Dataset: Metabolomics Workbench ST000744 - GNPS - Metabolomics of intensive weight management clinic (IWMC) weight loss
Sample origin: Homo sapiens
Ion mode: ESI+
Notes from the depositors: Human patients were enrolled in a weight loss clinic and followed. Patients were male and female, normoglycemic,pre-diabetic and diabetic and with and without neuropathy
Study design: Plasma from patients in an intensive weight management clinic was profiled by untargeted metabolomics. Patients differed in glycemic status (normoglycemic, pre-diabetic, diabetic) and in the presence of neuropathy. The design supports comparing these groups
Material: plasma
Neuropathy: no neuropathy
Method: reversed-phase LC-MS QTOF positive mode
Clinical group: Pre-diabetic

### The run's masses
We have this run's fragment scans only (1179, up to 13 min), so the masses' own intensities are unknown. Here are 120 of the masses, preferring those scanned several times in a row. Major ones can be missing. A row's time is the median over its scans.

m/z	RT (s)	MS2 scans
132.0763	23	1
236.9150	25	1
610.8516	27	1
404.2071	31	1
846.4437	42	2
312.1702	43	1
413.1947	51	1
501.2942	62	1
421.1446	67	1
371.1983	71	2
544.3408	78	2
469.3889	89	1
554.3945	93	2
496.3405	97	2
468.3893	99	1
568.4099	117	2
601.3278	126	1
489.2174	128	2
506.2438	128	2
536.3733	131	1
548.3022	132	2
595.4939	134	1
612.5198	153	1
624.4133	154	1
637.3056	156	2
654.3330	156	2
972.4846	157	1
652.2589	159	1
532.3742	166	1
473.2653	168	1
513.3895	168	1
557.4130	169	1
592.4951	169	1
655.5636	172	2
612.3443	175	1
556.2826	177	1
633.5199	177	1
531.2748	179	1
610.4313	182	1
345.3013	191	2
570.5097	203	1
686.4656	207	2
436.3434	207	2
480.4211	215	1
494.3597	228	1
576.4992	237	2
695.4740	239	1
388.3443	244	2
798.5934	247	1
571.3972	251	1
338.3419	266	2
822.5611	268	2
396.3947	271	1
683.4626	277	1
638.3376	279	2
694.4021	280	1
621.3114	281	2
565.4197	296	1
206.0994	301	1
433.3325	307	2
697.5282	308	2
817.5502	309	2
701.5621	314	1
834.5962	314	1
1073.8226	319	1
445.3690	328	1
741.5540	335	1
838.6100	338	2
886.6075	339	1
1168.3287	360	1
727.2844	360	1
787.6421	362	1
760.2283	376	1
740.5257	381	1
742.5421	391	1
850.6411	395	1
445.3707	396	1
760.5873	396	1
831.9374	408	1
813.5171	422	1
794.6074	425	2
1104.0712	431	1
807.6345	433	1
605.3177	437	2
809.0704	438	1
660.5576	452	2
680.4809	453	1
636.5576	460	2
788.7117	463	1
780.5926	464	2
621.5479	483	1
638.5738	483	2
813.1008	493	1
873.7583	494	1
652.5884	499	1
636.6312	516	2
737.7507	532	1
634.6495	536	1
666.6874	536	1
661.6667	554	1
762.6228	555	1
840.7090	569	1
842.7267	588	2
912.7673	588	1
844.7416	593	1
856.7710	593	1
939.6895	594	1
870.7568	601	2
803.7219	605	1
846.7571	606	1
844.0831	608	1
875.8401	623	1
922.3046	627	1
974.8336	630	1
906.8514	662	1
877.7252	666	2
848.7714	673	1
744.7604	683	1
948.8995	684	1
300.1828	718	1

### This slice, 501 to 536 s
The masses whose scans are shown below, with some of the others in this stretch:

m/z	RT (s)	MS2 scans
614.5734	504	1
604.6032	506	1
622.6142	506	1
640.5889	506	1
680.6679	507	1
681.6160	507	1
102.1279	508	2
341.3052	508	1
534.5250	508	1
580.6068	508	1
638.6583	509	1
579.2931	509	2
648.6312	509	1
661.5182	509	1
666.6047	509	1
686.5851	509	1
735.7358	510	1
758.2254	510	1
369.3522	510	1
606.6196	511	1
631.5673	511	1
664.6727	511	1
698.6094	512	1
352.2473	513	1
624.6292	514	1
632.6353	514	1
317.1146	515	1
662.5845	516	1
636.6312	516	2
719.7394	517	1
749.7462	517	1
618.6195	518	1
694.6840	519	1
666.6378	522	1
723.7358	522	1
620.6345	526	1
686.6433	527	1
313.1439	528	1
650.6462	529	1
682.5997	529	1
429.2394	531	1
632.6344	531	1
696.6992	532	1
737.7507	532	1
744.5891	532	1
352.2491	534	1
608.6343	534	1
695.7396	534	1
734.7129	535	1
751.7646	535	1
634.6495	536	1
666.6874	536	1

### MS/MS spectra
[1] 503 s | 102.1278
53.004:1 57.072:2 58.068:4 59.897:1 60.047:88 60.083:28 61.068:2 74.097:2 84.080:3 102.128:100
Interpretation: Tentative composition C6H16N+. Some main peaks are unassigned, so the spectrum may be mixed.

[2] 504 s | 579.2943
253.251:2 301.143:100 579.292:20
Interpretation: Tentative composition C32H44NaO8+. This scan alone may not settle the call.
Peaks:
579.292: C32H44NaO8+ (precursor)
301.143: C18H21O4+

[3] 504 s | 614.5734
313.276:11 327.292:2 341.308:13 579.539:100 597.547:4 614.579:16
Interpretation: Ion formula C37H76NO5+; adduct and structure open. This scan alone may not settle the call.

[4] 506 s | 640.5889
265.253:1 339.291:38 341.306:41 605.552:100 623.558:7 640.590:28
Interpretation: Level 3: DG 18:0_18:1 | C39H74O5 | [M+NH4]+.
Peaks:
640.590: C39H78NO5+ (precursor)
623.558: C39H75O5+ (NH3 lost)
605.552: C39H73O4+ (H2O + NH3 lost)
341.306: C21H41O3+
339.291: C21H39O3+

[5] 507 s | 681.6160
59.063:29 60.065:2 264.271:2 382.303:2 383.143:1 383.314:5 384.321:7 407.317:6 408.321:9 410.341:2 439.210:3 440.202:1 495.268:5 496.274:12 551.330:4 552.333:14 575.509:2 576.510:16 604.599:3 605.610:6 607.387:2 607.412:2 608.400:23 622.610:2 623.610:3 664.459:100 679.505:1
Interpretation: Ion formula C41H81N2O5+; adduct and structure open. Another ion of the same compound would help confirm this.

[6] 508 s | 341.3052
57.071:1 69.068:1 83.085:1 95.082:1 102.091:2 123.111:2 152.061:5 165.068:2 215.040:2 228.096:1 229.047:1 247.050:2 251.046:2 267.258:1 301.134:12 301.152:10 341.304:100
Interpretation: Tentative composition C21H41O3+. This scan alone may not settle the call.

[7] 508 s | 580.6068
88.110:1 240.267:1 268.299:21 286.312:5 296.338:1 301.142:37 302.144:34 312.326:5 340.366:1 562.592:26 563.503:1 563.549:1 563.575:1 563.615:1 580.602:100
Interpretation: Ion C38H78NO2+, likely [M+H]+ of C38H77NO2; structure open.

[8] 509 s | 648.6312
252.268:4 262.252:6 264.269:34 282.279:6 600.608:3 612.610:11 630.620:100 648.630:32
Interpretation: The fragments point to ceramide: Cer 18:1;O2/24:1, C42H81NO3, [M+H]+.
Peaks:
648.630: C42H82NO3+ (precursor)
630.620: C42H80NO2+ (H2O lost)
612.610: C42H78NO+ (2 H2O lost)
282.279: C18H36NO+
264.269: C18H34N+
262.252: C18H32N+

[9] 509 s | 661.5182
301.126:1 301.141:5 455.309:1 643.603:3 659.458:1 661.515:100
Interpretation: Elutes with scan 4, and the two masses fit one molecule, C39H74O5, as [M+NH4]+ there and [M+K]+ here. That would make the ion C39H74KO5+.

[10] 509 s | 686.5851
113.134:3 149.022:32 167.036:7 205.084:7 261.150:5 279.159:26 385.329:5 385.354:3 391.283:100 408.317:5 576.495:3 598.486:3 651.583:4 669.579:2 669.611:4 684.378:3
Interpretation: Elutes with scan 8, and the two masses fit one molecule, C42H81NO3, as [M+H]+ there and [M+K]+ here. Likely the lipid Cer 42:2;O2 (C42H81NO3, [M+K]+). Another ion of the same compound would help confirm this.

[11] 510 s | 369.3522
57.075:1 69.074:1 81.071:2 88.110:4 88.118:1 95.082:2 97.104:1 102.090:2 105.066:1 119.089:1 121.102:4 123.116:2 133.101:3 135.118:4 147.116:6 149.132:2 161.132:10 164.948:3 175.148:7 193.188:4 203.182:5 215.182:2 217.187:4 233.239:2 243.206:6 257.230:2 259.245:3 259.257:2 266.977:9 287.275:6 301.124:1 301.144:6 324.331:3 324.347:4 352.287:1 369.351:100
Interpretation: Ion formula C27H45+; adduct and structure open.

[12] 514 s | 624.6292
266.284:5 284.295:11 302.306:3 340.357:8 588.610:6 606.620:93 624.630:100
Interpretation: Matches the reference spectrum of Cer 40:0;O2: C40H81NO3, ion [M+H]+.
Peaks:
624.630: C40H82NO3+ (precursor)
606.620: C40H80NO2+ (H2O lost)
588.610: C40H78NO+ (2 H2O lost)
340.357: C22H46NO+
302.306: C18H40NO2+
284.295: C18H38NO+
266.284: C18H36N+

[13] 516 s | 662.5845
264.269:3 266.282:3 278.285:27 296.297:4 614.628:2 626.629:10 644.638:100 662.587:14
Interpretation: Appears at about the same time as scan 12, and together they fit one molecule, C40H81NO3, as [M+H]+ there and [M+K]+ here. The ion is then C40H81KNO3+.

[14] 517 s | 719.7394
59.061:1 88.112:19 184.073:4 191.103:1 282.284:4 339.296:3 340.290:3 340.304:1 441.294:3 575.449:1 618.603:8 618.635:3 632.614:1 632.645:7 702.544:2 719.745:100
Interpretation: By mass alone: 88.112 C5H14N+. Ranked ion formulas (unconfirmed): C47H95N2O2+, score 0.14. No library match.

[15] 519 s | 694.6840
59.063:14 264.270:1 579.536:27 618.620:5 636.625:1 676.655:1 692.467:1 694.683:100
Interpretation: Likely inorganic or metal-containing ion.

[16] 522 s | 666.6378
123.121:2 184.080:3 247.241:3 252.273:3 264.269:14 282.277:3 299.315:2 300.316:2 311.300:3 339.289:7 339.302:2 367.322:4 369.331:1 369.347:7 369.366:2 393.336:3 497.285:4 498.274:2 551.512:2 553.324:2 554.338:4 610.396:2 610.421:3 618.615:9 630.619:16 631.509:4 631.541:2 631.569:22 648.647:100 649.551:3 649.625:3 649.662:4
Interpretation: Tentative composition C42H84NO4+. This scan alone may not settle the call.

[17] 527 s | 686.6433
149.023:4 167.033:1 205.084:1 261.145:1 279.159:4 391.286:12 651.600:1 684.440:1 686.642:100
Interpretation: Ion formula C43H85NNaO3+; adduct and structure open. Another ion of the same compound would help confirm this.

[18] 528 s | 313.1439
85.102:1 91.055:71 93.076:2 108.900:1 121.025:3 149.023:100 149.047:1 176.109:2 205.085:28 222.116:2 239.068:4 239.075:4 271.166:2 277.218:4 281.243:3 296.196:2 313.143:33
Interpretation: [M+H]+ of C19H20O4; probably Benzyl butyl phthalate, CCCCOC(=O)c1ccccc1C(=O)OCc1ccccc1 or a near isomer.
Peaks:
313.143: C19H21O4+ (precursor)
205.085: C12H13O3+ (C7H8O lost)
149.023: C8H5O3+ (C11H16O lost)
91.055: C7H7+
Structure candidates for C19H20O4 [M+H]+, most likely first:
45% Benzyl butyl phthalate, CCCCOC(=O)c1ccccc1C(=O)OCc1ccccc1
55% other

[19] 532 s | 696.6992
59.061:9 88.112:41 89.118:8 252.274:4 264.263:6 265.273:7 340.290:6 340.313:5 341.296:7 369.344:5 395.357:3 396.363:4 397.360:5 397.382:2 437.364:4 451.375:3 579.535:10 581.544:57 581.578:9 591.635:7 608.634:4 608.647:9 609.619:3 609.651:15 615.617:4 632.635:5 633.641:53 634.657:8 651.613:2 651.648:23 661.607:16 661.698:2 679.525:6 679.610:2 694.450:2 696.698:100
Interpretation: Likely inorganic or metal-containing ion. This scan alone may not settle the call.

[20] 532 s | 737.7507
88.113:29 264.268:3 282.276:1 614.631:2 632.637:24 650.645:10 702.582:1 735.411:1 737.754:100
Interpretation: By mass alone: 88.113 C5H14N+. Ranked ion formulas (unconfirmed): C47H97N2O3+, score 0.42. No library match.

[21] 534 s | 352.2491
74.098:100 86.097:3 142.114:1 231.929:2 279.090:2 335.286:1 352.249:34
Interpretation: Ion formula C20H34NO4+; adduct and structure open. This scan alone may not settle the call.

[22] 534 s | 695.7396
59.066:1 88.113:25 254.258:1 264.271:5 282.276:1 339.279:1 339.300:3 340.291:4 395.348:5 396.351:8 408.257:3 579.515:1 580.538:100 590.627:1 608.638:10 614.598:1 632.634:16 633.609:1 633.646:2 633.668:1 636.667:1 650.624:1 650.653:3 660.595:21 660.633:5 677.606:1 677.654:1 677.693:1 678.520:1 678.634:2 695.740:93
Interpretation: Likely inorganic or metal-containing ion.

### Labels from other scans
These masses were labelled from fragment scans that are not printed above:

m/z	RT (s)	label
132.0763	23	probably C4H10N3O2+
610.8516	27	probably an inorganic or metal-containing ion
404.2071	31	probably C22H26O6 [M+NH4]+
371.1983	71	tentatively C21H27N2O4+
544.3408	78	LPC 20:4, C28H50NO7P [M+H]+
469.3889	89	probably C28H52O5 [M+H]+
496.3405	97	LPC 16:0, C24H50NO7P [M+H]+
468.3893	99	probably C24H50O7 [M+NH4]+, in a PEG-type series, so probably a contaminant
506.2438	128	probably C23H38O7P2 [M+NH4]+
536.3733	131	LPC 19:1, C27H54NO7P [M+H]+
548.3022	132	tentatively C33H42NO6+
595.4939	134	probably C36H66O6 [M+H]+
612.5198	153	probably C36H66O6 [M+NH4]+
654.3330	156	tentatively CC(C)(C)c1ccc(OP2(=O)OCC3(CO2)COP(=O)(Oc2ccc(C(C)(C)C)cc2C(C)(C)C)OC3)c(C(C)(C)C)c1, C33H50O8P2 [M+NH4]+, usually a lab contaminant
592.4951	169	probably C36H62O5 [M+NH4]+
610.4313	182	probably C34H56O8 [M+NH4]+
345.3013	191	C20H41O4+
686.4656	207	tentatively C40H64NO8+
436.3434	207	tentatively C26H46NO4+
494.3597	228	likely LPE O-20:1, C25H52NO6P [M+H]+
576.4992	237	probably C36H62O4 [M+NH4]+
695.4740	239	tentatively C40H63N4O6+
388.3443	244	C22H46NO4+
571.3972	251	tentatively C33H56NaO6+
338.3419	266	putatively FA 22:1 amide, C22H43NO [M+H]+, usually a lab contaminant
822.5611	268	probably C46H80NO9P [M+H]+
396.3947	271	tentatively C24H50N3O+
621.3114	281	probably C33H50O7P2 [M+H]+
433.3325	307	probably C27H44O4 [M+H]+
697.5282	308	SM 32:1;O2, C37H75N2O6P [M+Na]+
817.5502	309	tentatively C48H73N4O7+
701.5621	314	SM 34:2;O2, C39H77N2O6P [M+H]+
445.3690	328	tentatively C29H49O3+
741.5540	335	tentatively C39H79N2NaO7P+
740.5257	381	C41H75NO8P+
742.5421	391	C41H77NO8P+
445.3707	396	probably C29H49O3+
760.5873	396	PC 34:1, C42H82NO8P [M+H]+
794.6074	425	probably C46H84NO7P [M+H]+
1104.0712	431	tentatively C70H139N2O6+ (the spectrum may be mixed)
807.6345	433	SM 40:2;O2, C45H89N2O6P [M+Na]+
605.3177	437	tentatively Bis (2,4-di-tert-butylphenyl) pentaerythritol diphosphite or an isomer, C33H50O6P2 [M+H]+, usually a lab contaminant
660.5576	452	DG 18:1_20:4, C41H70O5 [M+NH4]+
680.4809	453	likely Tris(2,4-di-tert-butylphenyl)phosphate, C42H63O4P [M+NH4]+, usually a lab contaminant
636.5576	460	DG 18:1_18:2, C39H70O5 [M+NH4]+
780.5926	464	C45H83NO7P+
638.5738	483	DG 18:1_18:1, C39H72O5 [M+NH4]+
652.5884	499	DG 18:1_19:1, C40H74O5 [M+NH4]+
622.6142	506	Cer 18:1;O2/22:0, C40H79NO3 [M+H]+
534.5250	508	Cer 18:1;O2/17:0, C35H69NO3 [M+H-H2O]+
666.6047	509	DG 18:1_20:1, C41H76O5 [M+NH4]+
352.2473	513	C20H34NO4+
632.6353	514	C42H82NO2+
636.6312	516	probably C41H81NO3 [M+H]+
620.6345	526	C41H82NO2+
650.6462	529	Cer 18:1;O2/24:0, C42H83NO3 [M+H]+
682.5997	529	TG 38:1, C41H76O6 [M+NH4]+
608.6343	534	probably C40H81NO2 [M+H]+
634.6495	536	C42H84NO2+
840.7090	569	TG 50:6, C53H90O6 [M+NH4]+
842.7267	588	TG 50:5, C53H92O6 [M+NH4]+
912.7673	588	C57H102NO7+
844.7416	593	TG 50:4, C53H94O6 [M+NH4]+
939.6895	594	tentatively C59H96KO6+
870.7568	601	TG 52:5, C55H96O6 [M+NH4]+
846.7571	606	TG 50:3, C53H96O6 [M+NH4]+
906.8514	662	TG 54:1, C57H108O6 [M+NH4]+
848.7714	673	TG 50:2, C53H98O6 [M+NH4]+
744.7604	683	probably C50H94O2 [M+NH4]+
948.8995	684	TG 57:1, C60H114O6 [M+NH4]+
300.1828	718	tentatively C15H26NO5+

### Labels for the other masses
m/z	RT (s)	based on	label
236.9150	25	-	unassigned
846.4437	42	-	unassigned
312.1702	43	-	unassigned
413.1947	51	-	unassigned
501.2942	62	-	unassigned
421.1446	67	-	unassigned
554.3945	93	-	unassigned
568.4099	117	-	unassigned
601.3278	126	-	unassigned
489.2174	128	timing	probably [M+H]+ of the molecule that gives 506.2438 (C23H38O7P2)
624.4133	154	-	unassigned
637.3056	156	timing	probably [M+H]+ of the molecule that gives 654.3330 (C33H50O8P2), usually a lab contaminant
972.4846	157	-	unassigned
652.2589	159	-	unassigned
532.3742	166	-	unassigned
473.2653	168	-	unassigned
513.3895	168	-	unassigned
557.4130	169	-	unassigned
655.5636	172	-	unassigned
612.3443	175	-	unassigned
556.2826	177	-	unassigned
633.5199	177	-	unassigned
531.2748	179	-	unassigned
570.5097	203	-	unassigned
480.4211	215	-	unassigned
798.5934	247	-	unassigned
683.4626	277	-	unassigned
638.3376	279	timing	probably [M+NH4]+ of the molecule that gives 621.3114 (C33H50O7P2)
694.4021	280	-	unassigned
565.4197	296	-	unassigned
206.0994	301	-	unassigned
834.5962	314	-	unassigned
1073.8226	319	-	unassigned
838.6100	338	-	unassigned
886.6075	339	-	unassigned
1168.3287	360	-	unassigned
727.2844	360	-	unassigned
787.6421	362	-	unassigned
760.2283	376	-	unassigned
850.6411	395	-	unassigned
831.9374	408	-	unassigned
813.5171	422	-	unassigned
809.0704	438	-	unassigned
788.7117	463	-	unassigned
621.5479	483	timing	probably [M+H]+ of the molecule that gives 638.5738 (DG 18:1_18:1)
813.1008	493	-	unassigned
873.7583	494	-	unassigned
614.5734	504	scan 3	probably C37H76NO5+
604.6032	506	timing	probably [M+H-H2O]+ of the molecule that gives 622.6142 (Cer 18:1;O2/22:0)
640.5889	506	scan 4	DG 18:0_18:1, C39H74O5 [M+NH4]+
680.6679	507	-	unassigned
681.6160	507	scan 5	probably C41H81N2O5+
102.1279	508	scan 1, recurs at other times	tentatively C6H16N+ (the spectrum may be mixed) (perhaps background, or a peak's tail)
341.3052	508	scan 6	tentatively C21H41O3+
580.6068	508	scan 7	probably C38H77NO2 [M+H]+
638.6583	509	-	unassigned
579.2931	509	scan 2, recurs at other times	tentatively C32H44NaO8+ (perhaps background, or a peak's tail)
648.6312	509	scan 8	Cer 18:1;O2/24:1, C42H81NO3 [M+H]+
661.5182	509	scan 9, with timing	probably [M+K]+ of the molecule that gives 640.5889 (DG 18:0_18:1)
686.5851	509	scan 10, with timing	probably [M+K]+ of the molecule that gives 648.6312 (Cer 18:1;O2/24:1)
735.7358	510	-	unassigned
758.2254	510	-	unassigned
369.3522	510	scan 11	probably C27H45+
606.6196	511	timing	probably [M+H-H2O]+ of the molecule that gives 624.6292 (putatively Cer 40:0;O2)
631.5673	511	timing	probably [M+H-H2O]+ of the molecule that gives 666.6047 (DG 18:1_20:1)
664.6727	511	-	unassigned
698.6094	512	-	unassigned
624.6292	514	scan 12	putatively Cer 40:0;O2, C40H81NO3 [M+H]+
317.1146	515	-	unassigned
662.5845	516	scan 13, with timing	probably [M+K]+ of the molecule that gives 624.6292 (putatively Cer 40:0;O2)
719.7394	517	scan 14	unassigned
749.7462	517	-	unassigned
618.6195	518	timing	probably [M+H-H2O]+ of the molecule that gives 636.6312 (C41H81NO3)
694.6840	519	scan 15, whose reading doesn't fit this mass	unassigned
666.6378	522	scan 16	tentatively C42H84NO4+
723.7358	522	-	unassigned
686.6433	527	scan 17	probably C43H85NNaO3+
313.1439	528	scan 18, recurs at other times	likely Benzyl butyl phthalate or an isomer, C19H20O4 [M+H]+, usually a lab contaminant (perhaps background, or a peak's tail)
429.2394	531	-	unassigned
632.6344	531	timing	probably [M+H-H2O]+ of the molecule that gives 650.6462 (Cer 18:1;O2/24:0)
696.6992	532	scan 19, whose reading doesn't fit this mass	unassigned
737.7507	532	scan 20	unassigned
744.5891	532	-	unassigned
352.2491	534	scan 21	probably C20H34NO4+
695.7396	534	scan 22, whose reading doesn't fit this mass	unassigned
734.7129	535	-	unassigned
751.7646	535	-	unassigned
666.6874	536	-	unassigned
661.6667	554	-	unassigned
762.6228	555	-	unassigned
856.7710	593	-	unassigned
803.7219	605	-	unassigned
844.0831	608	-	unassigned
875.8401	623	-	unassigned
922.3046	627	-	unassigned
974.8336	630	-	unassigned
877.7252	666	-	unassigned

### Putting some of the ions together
- At 128 s, 2 masses probably come from one molecule, C23H38O7P2: 506.2438 [M+NH4]+ and 489.2174 [M+H]+.
- At 156 s, 2 masses probably come from one molecule, tentatively CC(C)(C)c1ccc(OP2(=O)OCC3(CO2)COP(=O)(Oc2ccc(C(C)(C)C)cc2C(C)(C)C)OC3)c(C(C)(C)C)c1 (C33H50O8P2), usually a lab contaminant: 654.3330 [M+NH4]+ and 637.3056 [M+H]+.
- At 281 s, 2 masses probably come from one molecule, C33H50O7P2: 621.3114 [M+H]+ and 638.3376 [M+NH4]+.
- At 483 s, 2 masses probably come from one molecule, DG 18:1_18:1 (C39H72O5): 638.5738 [M+NH4]+ and 621.5479 [M+H]+.
- At 506 s, 2 masses probably come from one molecule, Cer 18:1;O2/22:0 (C40H79NO3): 622.6142 [M+H]+ and 604.6032 [M+H-H2O]+.
- At 506 s, 2 masses probably come from one molecule, DG 18:0_18:1 (C39H74O5): 640.5889 [M+NH4]+ and 661.5182 [M+K]+.
- At 509 s, 2 masses probably come from one molecule, Cer 18:1;O2/24:1 (C42H81NO3): 648.6312 [M+H]+ and 686.5851 [M+K]+.
- At 509 s, 2 masses probably come from one molecule, DG 18:1_20:1 (C41H76O5): 666.6047 [M+NH4]+ and 631.5673 [M+H-H2O]+.
- At 514 s, 3 masses probably come from one molecule, putatively Cer 40:0;O2 (C40H81NO3): 624.6292 [M+H]+, 662.5845 [M+K]+ and 606.6196 [M+H-H2O]+.
- At 516 s, 2 masses probably come from one molecule, C41H81NO3: 636.6312 [M+H]+ and 618.6195 [M+H-H2O]+.
- At 529 s, 2 masses probably come from one molecule, Cer 18:1;O2/24:0 (C42H83NO3): 650.6462 [M+H]+ and 632.6344 [M+H-H2O]+.